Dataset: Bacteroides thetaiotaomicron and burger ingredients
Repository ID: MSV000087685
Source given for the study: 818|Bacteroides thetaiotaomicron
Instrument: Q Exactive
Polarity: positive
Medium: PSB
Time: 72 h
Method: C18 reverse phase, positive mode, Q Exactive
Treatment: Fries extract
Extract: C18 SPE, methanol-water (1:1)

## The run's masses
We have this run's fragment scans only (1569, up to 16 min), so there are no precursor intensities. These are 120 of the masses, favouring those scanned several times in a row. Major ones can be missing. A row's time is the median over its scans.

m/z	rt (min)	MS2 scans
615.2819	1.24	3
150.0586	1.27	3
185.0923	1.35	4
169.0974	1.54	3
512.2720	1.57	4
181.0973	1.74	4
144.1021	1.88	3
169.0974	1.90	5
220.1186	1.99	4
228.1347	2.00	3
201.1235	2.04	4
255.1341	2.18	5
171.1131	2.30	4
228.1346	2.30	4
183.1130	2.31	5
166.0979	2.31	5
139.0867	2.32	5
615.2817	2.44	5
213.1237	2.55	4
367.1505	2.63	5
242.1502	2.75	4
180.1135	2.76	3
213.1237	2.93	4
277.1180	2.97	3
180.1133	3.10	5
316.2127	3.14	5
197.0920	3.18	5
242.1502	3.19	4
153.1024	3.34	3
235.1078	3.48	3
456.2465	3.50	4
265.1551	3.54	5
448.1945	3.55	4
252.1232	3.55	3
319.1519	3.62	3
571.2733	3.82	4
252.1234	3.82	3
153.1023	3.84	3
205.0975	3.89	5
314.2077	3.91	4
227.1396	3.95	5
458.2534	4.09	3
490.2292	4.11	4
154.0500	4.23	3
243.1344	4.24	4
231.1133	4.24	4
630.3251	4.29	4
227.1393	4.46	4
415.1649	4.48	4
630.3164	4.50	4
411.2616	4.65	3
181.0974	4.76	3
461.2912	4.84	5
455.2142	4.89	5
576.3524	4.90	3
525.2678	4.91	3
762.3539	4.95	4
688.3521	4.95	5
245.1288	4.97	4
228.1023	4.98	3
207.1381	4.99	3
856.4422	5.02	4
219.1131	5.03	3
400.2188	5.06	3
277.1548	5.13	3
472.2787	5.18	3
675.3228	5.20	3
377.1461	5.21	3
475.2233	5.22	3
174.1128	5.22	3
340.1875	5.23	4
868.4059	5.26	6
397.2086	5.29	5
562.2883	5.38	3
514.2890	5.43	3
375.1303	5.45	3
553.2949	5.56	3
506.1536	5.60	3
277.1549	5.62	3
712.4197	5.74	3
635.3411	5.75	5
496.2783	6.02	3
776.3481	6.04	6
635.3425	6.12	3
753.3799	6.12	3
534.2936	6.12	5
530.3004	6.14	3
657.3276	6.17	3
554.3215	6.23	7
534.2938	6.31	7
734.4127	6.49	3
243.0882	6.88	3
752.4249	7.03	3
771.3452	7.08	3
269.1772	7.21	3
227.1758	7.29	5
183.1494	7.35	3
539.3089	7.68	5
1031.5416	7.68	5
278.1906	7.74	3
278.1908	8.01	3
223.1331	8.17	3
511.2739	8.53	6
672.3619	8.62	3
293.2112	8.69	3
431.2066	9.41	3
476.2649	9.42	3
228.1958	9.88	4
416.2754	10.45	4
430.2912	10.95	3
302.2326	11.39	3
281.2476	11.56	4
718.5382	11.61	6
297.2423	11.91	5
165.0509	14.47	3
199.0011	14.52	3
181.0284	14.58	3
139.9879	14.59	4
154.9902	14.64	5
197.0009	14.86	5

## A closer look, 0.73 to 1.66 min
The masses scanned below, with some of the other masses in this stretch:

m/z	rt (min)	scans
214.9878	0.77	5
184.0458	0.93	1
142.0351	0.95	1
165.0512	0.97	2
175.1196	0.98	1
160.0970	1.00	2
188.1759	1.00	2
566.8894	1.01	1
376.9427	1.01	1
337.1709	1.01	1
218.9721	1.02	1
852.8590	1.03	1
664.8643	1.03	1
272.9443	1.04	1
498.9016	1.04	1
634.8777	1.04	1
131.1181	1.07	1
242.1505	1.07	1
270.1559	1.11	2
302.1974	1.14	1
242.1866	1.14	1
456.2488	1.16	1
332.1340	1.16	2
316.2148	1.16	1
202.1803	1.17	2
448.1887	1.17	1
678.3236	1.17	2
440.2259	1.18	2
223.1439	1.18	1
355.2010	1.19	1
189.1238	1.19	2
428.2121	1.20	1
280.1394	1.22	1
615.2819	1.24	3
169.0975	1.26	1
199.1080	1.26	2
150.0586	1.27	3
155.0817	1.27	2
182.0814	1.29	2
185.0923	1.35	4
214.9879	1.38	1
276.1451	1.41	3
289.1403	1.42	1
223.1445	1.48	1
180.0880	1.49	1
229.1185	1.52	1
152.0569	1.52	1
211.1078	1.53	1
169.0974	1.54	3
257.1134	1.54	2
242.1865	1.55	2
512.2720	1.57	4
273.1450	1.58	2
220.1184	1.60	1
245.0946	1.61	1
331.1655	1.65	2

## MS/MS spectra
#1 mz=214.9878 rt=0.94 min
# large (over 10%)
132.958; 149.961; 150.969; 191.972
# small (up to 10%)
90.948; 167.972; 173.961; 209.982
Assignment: Likely inorganic or metal-containing ion.

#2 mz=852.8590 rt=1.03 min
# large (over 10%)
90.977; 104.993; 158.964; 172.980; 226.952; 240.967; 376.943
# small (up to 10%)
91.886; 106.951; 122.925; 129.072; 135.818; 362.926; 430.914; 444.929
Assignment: Likely salt cluster ion: C13H14O24Na13+.

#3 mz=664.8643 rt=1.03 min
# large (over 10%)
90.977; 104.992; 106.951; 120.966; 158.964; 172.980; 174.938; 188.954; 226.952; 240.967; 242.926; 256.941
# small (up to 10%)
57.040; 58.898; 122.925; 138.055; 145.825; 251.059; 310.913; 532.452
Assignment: Likely inorganic or metal-containing ion.

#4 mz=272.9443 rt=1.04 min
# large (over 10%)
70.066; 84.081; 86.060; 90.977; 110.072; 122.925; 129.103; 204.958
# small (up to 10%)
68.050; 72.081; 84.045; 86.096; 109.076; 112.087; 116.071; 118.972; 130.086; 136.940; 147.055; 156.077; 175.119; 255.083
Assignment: By mass alone: 72.081 C4H10N+, 70.066 C4H8N+.

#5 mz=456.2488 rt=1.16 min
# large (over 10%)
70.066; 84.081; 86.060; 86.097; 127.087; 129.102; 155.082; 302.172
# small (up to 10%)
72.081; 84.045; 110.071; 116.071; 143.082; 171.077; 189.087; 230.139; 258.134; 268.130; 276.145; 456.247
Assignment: By mass alone: 171.077 C7H11N2O3+, 155.082 C7H11N2O2+, 143.082 C6H11N2O2+, 129.102 C6H13N2O+, 127.087 C6H11N2O+, 86.097 C5H12N+, 86.060 C4H8NO+, 84.081 C5H10N+, 72.081 C4H10N+, 70.066 C4H8N+. Candidate ion formulas, none certain: C25H34N3O5+, score 0.16.

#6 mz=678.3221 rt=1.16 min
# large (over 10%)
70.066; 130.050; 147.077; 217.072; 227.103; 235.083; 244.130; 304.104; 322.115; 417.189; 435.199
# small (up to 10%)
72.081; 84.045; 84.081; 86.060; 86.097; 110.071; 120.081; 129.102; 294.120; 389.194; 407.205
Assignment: Tentative composition C29H44N9O10+. Likely class: Polypeptides.
Peak assignments:
  m/z 244.130 C10H18N3O4+
  m/z 235.083 C10H11N4O3+
  m/z 217.072 C10H9N4O2+
  m/z 147.077 C5H11N2O3+
  m/z 130.050 C5H8NO3+
  m/z 129.102 C6H13N2O+
  m/z 120.081 C8H10N+
  m/z 110.071 C5H8N3+
  m/z 86.097 C5H12N+
  m/z 86.060 C4H8NO+
  m/z 84.081 C5H10N+
  m/z 84.045 C4H6NO+
  m/z 72.081 C4H10N+
  m/z 70.066 C4H8N+

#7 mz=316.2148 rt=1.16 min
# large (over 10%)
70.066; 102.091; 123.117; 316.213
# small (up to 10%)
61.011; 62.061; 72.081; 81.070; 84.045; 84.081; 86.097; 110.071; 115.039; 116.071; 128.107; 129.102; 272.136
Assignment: By mass alone: 123.117 C9H15+, 102.091 C5H12NO+, 86.097 C5H12N+, 84.081 C5H10N+, 81.070 C6H9+, 72.081 C4H10N+, 70.066 C4H8N+.

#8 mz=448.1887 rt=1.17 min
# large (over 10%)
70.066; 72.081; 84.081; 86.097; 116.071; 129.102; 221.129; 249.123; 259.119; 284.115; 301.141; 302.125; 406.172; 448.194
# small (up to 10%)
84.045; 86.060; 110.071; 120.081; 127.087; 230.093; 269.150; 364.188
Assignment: By mass alone: 129.102 C6H13N2O+, 127.087 C6H11N2O+, 120.081 C8H10N+, 116.071 C5H10NO2+, 110.071 C5H8N3+, 86.097 C5H12N+, 86.060 C4H8NO+, 84.081 C5H10N+, 84.045 C4H6NO+, 72.081 C4H10N+, 70.066 C4H8N+.

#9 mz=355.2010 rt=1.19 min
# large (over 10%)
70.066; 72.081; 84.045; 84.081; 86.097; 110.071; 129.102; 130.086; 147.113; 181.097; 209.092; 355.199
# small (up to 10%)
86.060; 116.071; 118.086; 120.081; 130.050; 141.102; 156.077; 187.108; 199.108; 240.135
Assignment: By mass alone: 147.113 C6H15N2O2+, 141.102 C7H13N2O+, 130.086 C6H12NO2+, 130.050 C5H8NO3+, 129.102 C6H13N2O+, 120.081 C8H10N+, 116.071 C5H10NO2+, 110.071 C5H8N3+, 86.097 C5H12N+, 86.060 C4H8NO+, 84.081 C5H10N+, 84.045 C4H6NO+, 72.081 C4H10N+, 70.066 C4H8N+. Candidate ion formulas, none certain: C21H27N2O3+, score 0.35.

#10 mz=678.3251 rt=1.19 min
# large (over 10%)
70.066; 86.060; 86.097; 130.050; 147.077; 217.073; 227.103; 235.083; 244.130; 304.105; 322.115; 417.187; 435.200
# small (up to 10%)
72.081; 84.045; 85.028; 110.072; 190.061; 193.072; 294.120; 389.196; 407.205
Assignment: Tentative composition C29H44N9O10+. Likely class: Polypeptides.
Peak assignments:
  m/z 244.130 C10H18N3O4+
  m/z 235.083 C10H11N4O3+
  m/z 217.073 C10H9N4O2+
  m/z 190.061 C9H8N3O2+
  m/z 147.077 C5H11N2O3+
  m/z 130.050 C5H8NO3+
  m/z 110.072 C5H8N3+
  m/z 86.097 C5H12N+
  m/z 86.060 C4H8NO+
  m/z 85.028 C4H5O2+
  m/z 84.045 C4H6NO+
  m/z 72.081 C4H10N+
  m/z 70.066 C4H8N+

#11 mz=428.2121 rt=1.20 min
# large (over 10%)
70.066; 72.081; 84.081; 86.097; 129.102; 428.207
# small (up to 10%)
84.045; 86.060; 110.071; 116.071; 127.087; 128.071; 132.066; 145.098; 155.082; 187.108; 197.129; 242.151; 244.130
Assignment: By mass alone: 155.082 C7H11N2O2+, 145.098 C6H13N2O2+, 129.102 C6H13N2O+, 127.087 C6H11N2O+, 110.071 C5H8N3+, 86.097 C5H12N+, 86.060 C4H8NO+, 84.081 C5H10N+, 84.045 C4H6NO+, 72.081 C4H10N+, 70.066 C4H8N+.

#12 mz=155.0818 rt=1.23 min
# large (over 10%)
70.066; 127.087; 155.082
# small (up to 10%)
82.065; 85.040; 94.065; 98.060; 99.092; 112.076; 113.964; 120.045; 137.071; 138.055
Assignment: Likely Cyclo-prolylglycine, O=C1NCC(=O)N2CCCC12 or a close isomer (C7H10N2O2, [M+H]+).
Peak assignments:
  m/z 155.082 precursor
  m/z 137.071 C7H9N2O+ loss of H2O
  m/z 127.087 C6H11N2O+ loss of CO
  m/z 99.092 C5H11N2+ loss of C2O2
  m/z 98.060 C5H8NO+ loss of C2H3NO
  m/z 82.065 C5H8N+ loss of C2H3NO2
  m/z 70.066 C4H8N+ loss of C3H3NO2

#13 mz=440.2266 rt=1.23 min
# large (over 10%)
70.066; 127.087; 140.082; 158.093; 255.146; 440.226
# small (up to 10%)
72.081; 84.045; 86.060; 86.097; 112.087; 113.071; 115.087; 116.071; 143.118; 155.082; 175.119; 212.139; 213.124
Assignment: C18H30N7O6+; most likely C18H29N7O6 as [M+H]+. No structure assigned.
Peak assignments:
  m/z 440.226 precursor
  m/z 255.146 C11H19N4O3+ loss of C7H11N3O3
  m/z 175.119 C6H15N4O2+
  m/z 158.093 C6H12N3O2+
  m/z 155.082 C7H11N2O2+
  m/z 143.118 C7H15N2O+
  m/z 140.082 C6H10N3O+
  m/z 127.087 C6H11N2O+
  m/z 115.087 C5H11N2O+
  m/z 113.071 C5H9N2O+
  m/z 112.087 C5H10N3+
  m/z 86.097 C5H12N+
  m/z 86.060 C4H8NO+
  m/z 72.081 C4H10N+
  m/z 70.066 C4H8N+
Structure candidates for C18H29N7O6 [M+H]+, most likely first:
  N=C(N)NCCCC(NC(=O)C1CCCN1C(=O)CNC(=O)C1CCC(=O)N1)C(=O)O (in silico), p=16%
  none of these, p=84%

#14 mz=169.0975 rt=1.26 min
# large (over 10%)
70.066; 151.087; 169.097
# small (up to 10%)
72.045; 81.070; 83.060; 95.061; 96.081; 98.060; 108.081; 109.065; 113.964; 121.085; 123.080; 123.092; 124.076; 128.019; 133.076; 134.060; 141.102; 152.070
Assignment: Tentatively Cyclo(-Ala-Pro), CC1N=C(O)C2CCCN2C1=O (C8H12N2O2, [M+H]+).
Peak assignments:
  m/z 169.097 precursor
  m/z 152.070 C8H10NO2+ loss of NH3
  m/z 151.087 C8H11N2O+ loss of H2O
  m/z 141.102 C7H13N2O+ loss of CO
  m/z 134.060 C8H8NO+ loss of H2O + NH3
  m/z 133.076 C8H9N2+ loss of 2 H2O
  m/z 124.076 C7H10NO+ loss of CH3NO
  m/z 123.092 C7H11N2+ loss of CH2O2
  m/z 109.065 C7H9O+ loss of CH4N2O
  m/z 108.081 C7H10N+ loss of CH3NO2
  m/z 98.060 C5H8NO+ loss of C3H5NO
  m/z 96.081 C6H10N+ loss of C2H3NO2
  m/z 95.061 C5H7N2+ loss of C3H6O2
  m/z 83.060 C4H7N2+ loss of C4H6O2
  m/z 81.070 C6H9+ loss of C2H4N2O2
  m/z 72.045 C3H6NO+ loss of C5H7NO
  m/z 70.066 C4H8N+ loss of C4H5NO2
Structure candidates for C8H12N2O2 [M+H]+, most likely first:
  Cyclo(-Ala-Pro), CC1N=C(O)C2CCCN2C1=O, p=53%
  N-ethenyl-N-[2-[ethenyl(formyl)amino]ethyl]formamide, C=CN(C=O)CCN(C=C)C=O, p=3%
  3-[2-[[(Z)-3-oxoprop-1-enyl]amino]ethylamino]prop-2-enal, O=CC=CNCCNC=CC=O, p=3%
  none of these, p=41%

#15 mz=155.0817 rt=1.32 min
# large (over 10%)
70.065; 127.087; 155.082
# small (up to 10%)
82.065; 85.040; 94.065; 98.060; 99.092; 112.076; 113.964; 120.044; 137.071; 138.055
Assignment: Likely Cyclo-prolylglycine, O=C1NCC(=O)N2CCCC12 or a close isomer (C7H10N2O2, [M+H]+). Likely class: Carboxylic acids and derivatives.
Peak assignments:
  m/z 155.082 precursor
  m/z 138.055 C7H8NO2+ loss of NH3
  m/z 137.071 C7H9N2O+ loss of H2O
  m/z 127.087 C6H11N2O+ loss of CO
  m/z 120.044 C7H6NO+ loss of H2O + NH3
  m/z 112.076 C6H10NO+ loss of HNCO
  m/z 99.092 C5H11N2+ loss of C2O2
  m/z 98.060 C5H8NO+ loss of C2H3NO
  m/z 82.065 C5H8N+ loss of C2H3NO2
  m/z 70.065 C4H8N+ loss of C3H3NO2

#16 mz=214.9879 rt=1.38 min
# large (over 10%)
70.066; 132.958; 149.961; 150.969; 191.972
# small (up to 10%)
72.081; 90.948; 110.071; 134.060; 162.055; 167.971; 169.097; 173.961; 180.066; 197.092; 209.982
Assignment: Likely inorganic or metal-containing ion.

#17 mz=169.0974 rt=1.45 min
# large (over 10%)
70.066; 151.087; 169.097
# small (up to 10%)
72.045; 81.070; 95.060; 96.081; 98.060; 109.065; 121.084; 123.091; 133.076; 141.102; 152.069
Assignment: Tentatively Cyclo(-Ala-Pro), CC1N=C(O)C2CCCN2C1=O (C8H12N2O2, [M+H]+). Likely class: Carboxylic acids and derivatives.
Peak assignments:
  m/z 169.097 precursor
  m/z 151.087 C8H11N2O+ loss of H2O
  m/z 141.102 C7H13N2O+ loss of CO
  m/z 133.076 C8H9N2+ loss of 2 H2O
  m/z 109.065 C7H9O+ loss of CH4N2O
  m/z 98.060 C5H8NO+ loss of C3H5NO
  m/z 96.081 C6H10N+ loss of C2H3NO2
  m/z 81.070 C6H9+ loss of C2H4N2O2
  m/z 72.045 C3H6NO+ loss of C5H7NO
  m/z 70.066 C4H8N+ loss of C4H5NO2
Structure candidates for C8H12N2O2 [M+H]+, most likely first:
  Cyclo(-Ala-Pro), CC1N=C(O)C2CCCN2C1=O, p=70%
  none of these, p=30%

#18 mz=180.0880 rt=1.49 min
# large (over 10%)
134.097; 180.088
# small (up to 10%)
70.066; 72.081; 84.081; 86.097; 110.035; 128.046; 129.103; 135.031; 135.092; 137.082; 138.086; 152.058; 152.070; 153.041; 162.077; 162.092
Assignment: Tentative composition C7H10N5O+. This spectrum alone may not be enough to confirm it.

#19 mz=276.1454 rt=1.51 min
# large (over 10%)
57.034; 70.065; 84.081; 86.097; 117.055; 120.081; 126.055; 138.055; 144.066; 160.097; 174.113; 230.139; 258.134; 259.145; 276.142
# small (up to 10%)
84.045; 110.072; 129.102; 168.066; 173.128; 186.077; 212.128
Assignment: Tentative composition C12H22NO6+. A better scan would help confirm this.
Peak assignments:
  m/z 276.142 precursor
  m/z 258.134 C12H20NO5+ loss of H2O
  m/z 230.139 C11H20NO4+ loss of CH2O2
  m/z 212.128 C11H18NO3+ loss of CH2O2 + H2O
  m/z 186.077 C8H12NO4+ loss of C4H10O2
  m/z 174.113 C8H16NO3+ loss of C4H6O3
  m/z 160.097 C7H14NO3+ loss of C5H8O3
  m/z 144.066 C6H10NO3+ loss of C6H12O3
  m/z 138.055 C7H8NO2+
  m/z 126.055 C6H8NO2+ loss of C6H14O4
  m/z 120.081 C8H10N+
  m/z 117.055 C5H9O3+ loss of C7H13NO3
  m/z 86.097 C5H12N+ loss of C7H10O6
  m/z 84.081 C5H10N+ loss of C7H12O6
  m/z 84.045 C4H6NO+ loss of C8H16O5
  m/z 70.065 C4H8N+
  m/z 57.034 C3H5O+

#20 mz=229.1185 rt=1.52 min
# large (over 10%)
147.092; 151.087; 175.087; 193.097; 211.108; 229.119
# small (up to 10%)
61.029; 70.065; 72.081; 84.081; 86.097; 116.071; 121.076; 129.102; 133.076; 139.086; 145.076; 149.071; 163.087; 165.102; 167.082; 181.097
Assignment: C10H17N2O4+; most likely C10H16N2O4 as [M+H]+. No structure assigned.
Peak assignments:
  m/z 229.119 precursor
  m/z 211.108 C10H15N2O3+ loss of H2O
  m/z 193.097 C10H13N2O2+ loss of 2 H2O
  m/z 181.097 C9H13N2O2+ loss of CH4O2
  m/z 175.087 C10H11N2O+ loss of 3 H2O
  m/z 167.082 C8H11N2O2+ loss of C2H6O2
  m/z 165.102 C9H13N2O+ loss of CH2O2 + H2O
  m/z 163.087 C9H11N2O+
  m/z 151.087 C8H11N2O+ loss of C2H6O3
  m/z 149.071 C8H9N2O+
  m/z 147.092 C9H11N2+
  m/z 145.076 C9H9N2+
  m/z 133.076 C8H9N2+
  m/z 129.102 C6H13N2O+ loss of C4H4O3
  m/z 121.076 C7H9N2+ loss of C3H8O4
  m/z 116.071 C5H10NO2+ loss of C5H7NO2
  m/z 86.097 C5H12N+ loss of C5H5NO4
  m/z 84.081 C5H10N+ loss of C5H7NO4
  m/z 72.081 C4H10N+ loss of C6H7NO4
  m/z 70.065 C4H8N+ loss of C6H9NO4
  m/z 61.029 C2H5O2+ loss of C8H12N2O2

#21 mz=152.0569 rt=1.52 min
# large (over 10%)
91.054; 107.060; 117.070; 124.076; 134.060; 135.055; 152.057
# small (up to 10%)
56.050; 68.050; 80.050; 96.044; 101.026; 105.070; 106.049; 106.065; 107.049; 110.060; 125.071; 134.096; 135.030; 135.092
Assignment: Tentative composition C5H6N5O+.

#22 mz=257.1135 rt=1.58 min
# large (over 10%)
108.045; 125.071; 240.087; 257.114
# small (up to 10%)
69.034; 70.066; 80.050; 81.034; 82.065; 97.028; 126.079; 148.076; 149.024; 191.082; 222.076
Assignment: Tentatively 1-(beta-Ribofuranosyl)-1,4-dihydronicotinamide, NC(=O)C1=CN(C2OC(CO)C(O)C2O)C=CC1 (C11H16N2O5, [M+H]+).
Peak assignments:
  m/z 257.114 precursor
  m/z 240.087 C11H14NO5+ loss of NH3
  m/z 191.082 C10H11N2O2+
  m/z 149.024 C8H5O3+
  m/z 125.071 C6H9N2O+ loss of C5H8O4
  m/z 108.045 C6H6NO+ loss of C5H11NO4
  m/z 97.028 C5H5O2+ loss of C6H12N2O3
  m/z 82.065 C5H8N+ loss of C6H9NO5
  m/z 70.066 C4H8N+ loss of C7H9NO5
Structure candidates for C11H16N2O5 [M+H]+, most likely first:
  1-(beta-Ribofuranosyl)-1,4-dihydronicotinamide, NC(=O)C1=CN(C2OC(CO)C(O)C2O)C=CC1, p=57%
  NC(=O)C1=CN(C2(O)COC(CO)C2O)C=CC1, p=3%
  none of these, p=40%

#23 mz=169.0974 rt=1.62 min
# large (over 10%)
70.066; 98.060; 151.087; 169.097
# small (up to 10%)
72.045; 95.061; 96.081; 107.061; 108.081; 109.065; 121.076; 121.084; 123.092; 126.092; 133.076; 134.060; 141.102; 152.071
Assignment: Tentatively Cyclo(-Ala-Pro), CC1N=C(O)C2CCCN2C1=O (C8H12N2O2, [M+H]+).
Peak assignments:
  m/z 169.097 precursor
  m/z 152.071 C8H10NO2+ loss of NH3
  m/z 151.087 C8H11N2O+ loss of H2O
  m/z 141.102 C7H13N2O+ loss of CO
  m/z 134.060 C8H8NO+ loss of H2O + NH3
  m/z 133.076 C8H9N2+ loss of 2 H2O
  m/z 123.092 C7H11N2+ loss of CH2O2
  m/z 121.076 C7H9N2+ loss of CH4O2
  m/z 109.065 C7H9O+ loss of CH4N2O
  m/z 108.081 C7H10N+ loss of CH3NO2
  m/z 107.061 C6H7N2+ loss of C2H6O2
  m/z 98.060 C5H8NO+ loss of C3H5NO
  m/z 95.061 C5H7N2+ loss of C3H6O2
  m/z 72.045 C3H6NO+ loss of C5H7NO
  m/z 70.066 C4H8N+ loss of C4H5NO2
Structure candidates for C8H12N2O2 [M+H]+, most likely first:
  Cyclo(-Ala-Pro), CC1N=C(O)C2CCCN2C1=O, p=54%
  N-ethenyl-N-[2-[ethenyl(formyl)amino]ethyl]formamide, C=CN(C=O)CCN(C=C)C=O, p=3%
  3-[2-[[(Z)-3-oxoprop-1-enyl]amino]ethylamino]prop-2-enal, O=CC=CNCCNC=CC=O, p=3%
  none of these, p=40%

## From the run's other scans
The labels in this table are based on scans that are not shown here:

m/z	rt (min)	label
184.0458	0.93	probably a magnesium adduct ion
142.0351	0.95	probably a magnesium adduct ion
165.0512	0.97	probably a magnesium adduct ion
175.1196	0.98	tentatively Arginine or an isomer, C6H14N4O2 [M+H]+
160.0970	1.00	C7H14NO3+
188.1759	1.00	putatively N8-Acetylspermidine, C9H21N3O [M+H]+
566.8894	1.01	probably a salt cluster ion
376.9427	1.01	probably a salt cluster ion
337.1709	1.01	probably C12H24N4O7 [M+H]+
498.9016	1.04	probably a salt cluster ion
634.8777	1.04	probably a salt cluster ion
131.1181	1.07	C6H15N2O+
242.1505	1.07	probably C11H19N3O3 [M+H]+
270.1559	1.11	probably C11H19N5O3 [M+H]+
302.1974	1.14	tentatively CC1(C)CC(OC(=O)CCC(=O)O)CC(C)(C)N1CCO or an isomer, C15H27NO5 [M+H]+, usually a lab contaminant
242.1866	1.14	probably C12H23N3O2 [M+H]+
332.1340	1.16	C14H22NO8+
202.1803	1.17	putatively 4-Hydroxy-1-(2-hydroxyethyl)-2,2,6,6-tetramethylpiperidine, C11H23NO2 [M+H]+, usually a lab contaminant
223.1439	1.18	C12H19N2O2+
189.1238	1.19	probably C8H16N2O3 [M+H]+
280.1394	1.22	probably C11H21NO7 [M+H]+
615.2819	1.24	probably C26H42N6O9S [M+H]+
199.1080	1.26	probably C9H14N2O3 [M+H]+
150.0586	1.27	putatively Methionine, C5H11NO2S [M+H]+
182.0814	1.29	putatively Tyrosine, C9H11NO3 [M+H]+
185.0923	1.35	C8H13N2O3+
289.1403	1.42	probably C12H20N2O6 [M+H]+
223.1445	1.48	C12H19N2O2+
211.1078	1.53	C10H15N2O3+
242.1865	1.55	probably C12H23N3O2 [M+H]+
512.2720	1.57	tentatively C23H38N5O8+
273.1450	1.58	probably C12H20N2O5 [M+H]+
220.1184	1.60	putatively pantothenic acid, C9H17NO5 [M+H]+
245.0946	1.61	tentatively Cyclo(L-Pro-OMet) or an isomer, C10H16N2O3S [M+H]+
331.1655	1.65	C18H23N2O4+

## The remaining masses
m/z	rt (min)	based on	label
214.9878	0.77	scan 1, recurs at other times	probably an inorganic or metal-containing ion (perhaps background, or a peak's tail)
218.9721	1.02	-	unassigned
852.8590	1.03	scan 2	probably a salt cluster ion
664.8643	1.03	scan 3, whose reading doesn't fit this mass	unassigned
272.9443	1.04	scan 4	unassigned
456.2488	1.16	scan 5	unassigned
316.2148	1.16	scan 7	unassigned
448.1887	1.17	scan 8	unassigned
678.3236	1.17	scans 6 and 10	tentatively C29H44N9O10+
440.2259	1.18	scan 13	probably C18H29N7O6 [M+H]+
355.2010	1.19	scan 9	unassigned
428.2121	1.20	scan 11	unassigned
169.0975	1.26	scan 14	tentatively Cyclo(-Ala-Pro), C8H12N2O2 [M+H]+
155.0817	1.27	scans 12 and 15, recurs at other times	likely Cyclo-prolylglycine or an isomer, C7H10N2O2 [M+H]+ (perhaps background, or a peak's tail)
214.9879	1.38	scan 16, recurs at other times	probably an inorganic or metal-containing ion (perhaps background, or a peak's tail)
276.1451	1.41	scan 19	tentatively C12H22NO6+
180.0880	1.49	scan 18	tentatively C7H10N5O+
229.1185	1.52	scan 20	probably C10H16N2O4 [M+H]+
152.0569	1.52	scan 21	tentatively C5H6N5O+
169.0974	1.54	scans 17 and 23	tentatively Cyclo(-Ala-Pro), C8H12N2O2 [M+H]+
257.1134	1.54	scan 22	tentatively 1-(beta-Ribofuranosyl)-1,4-dihydronicotinamide, C11H16N2O5 [M+H]+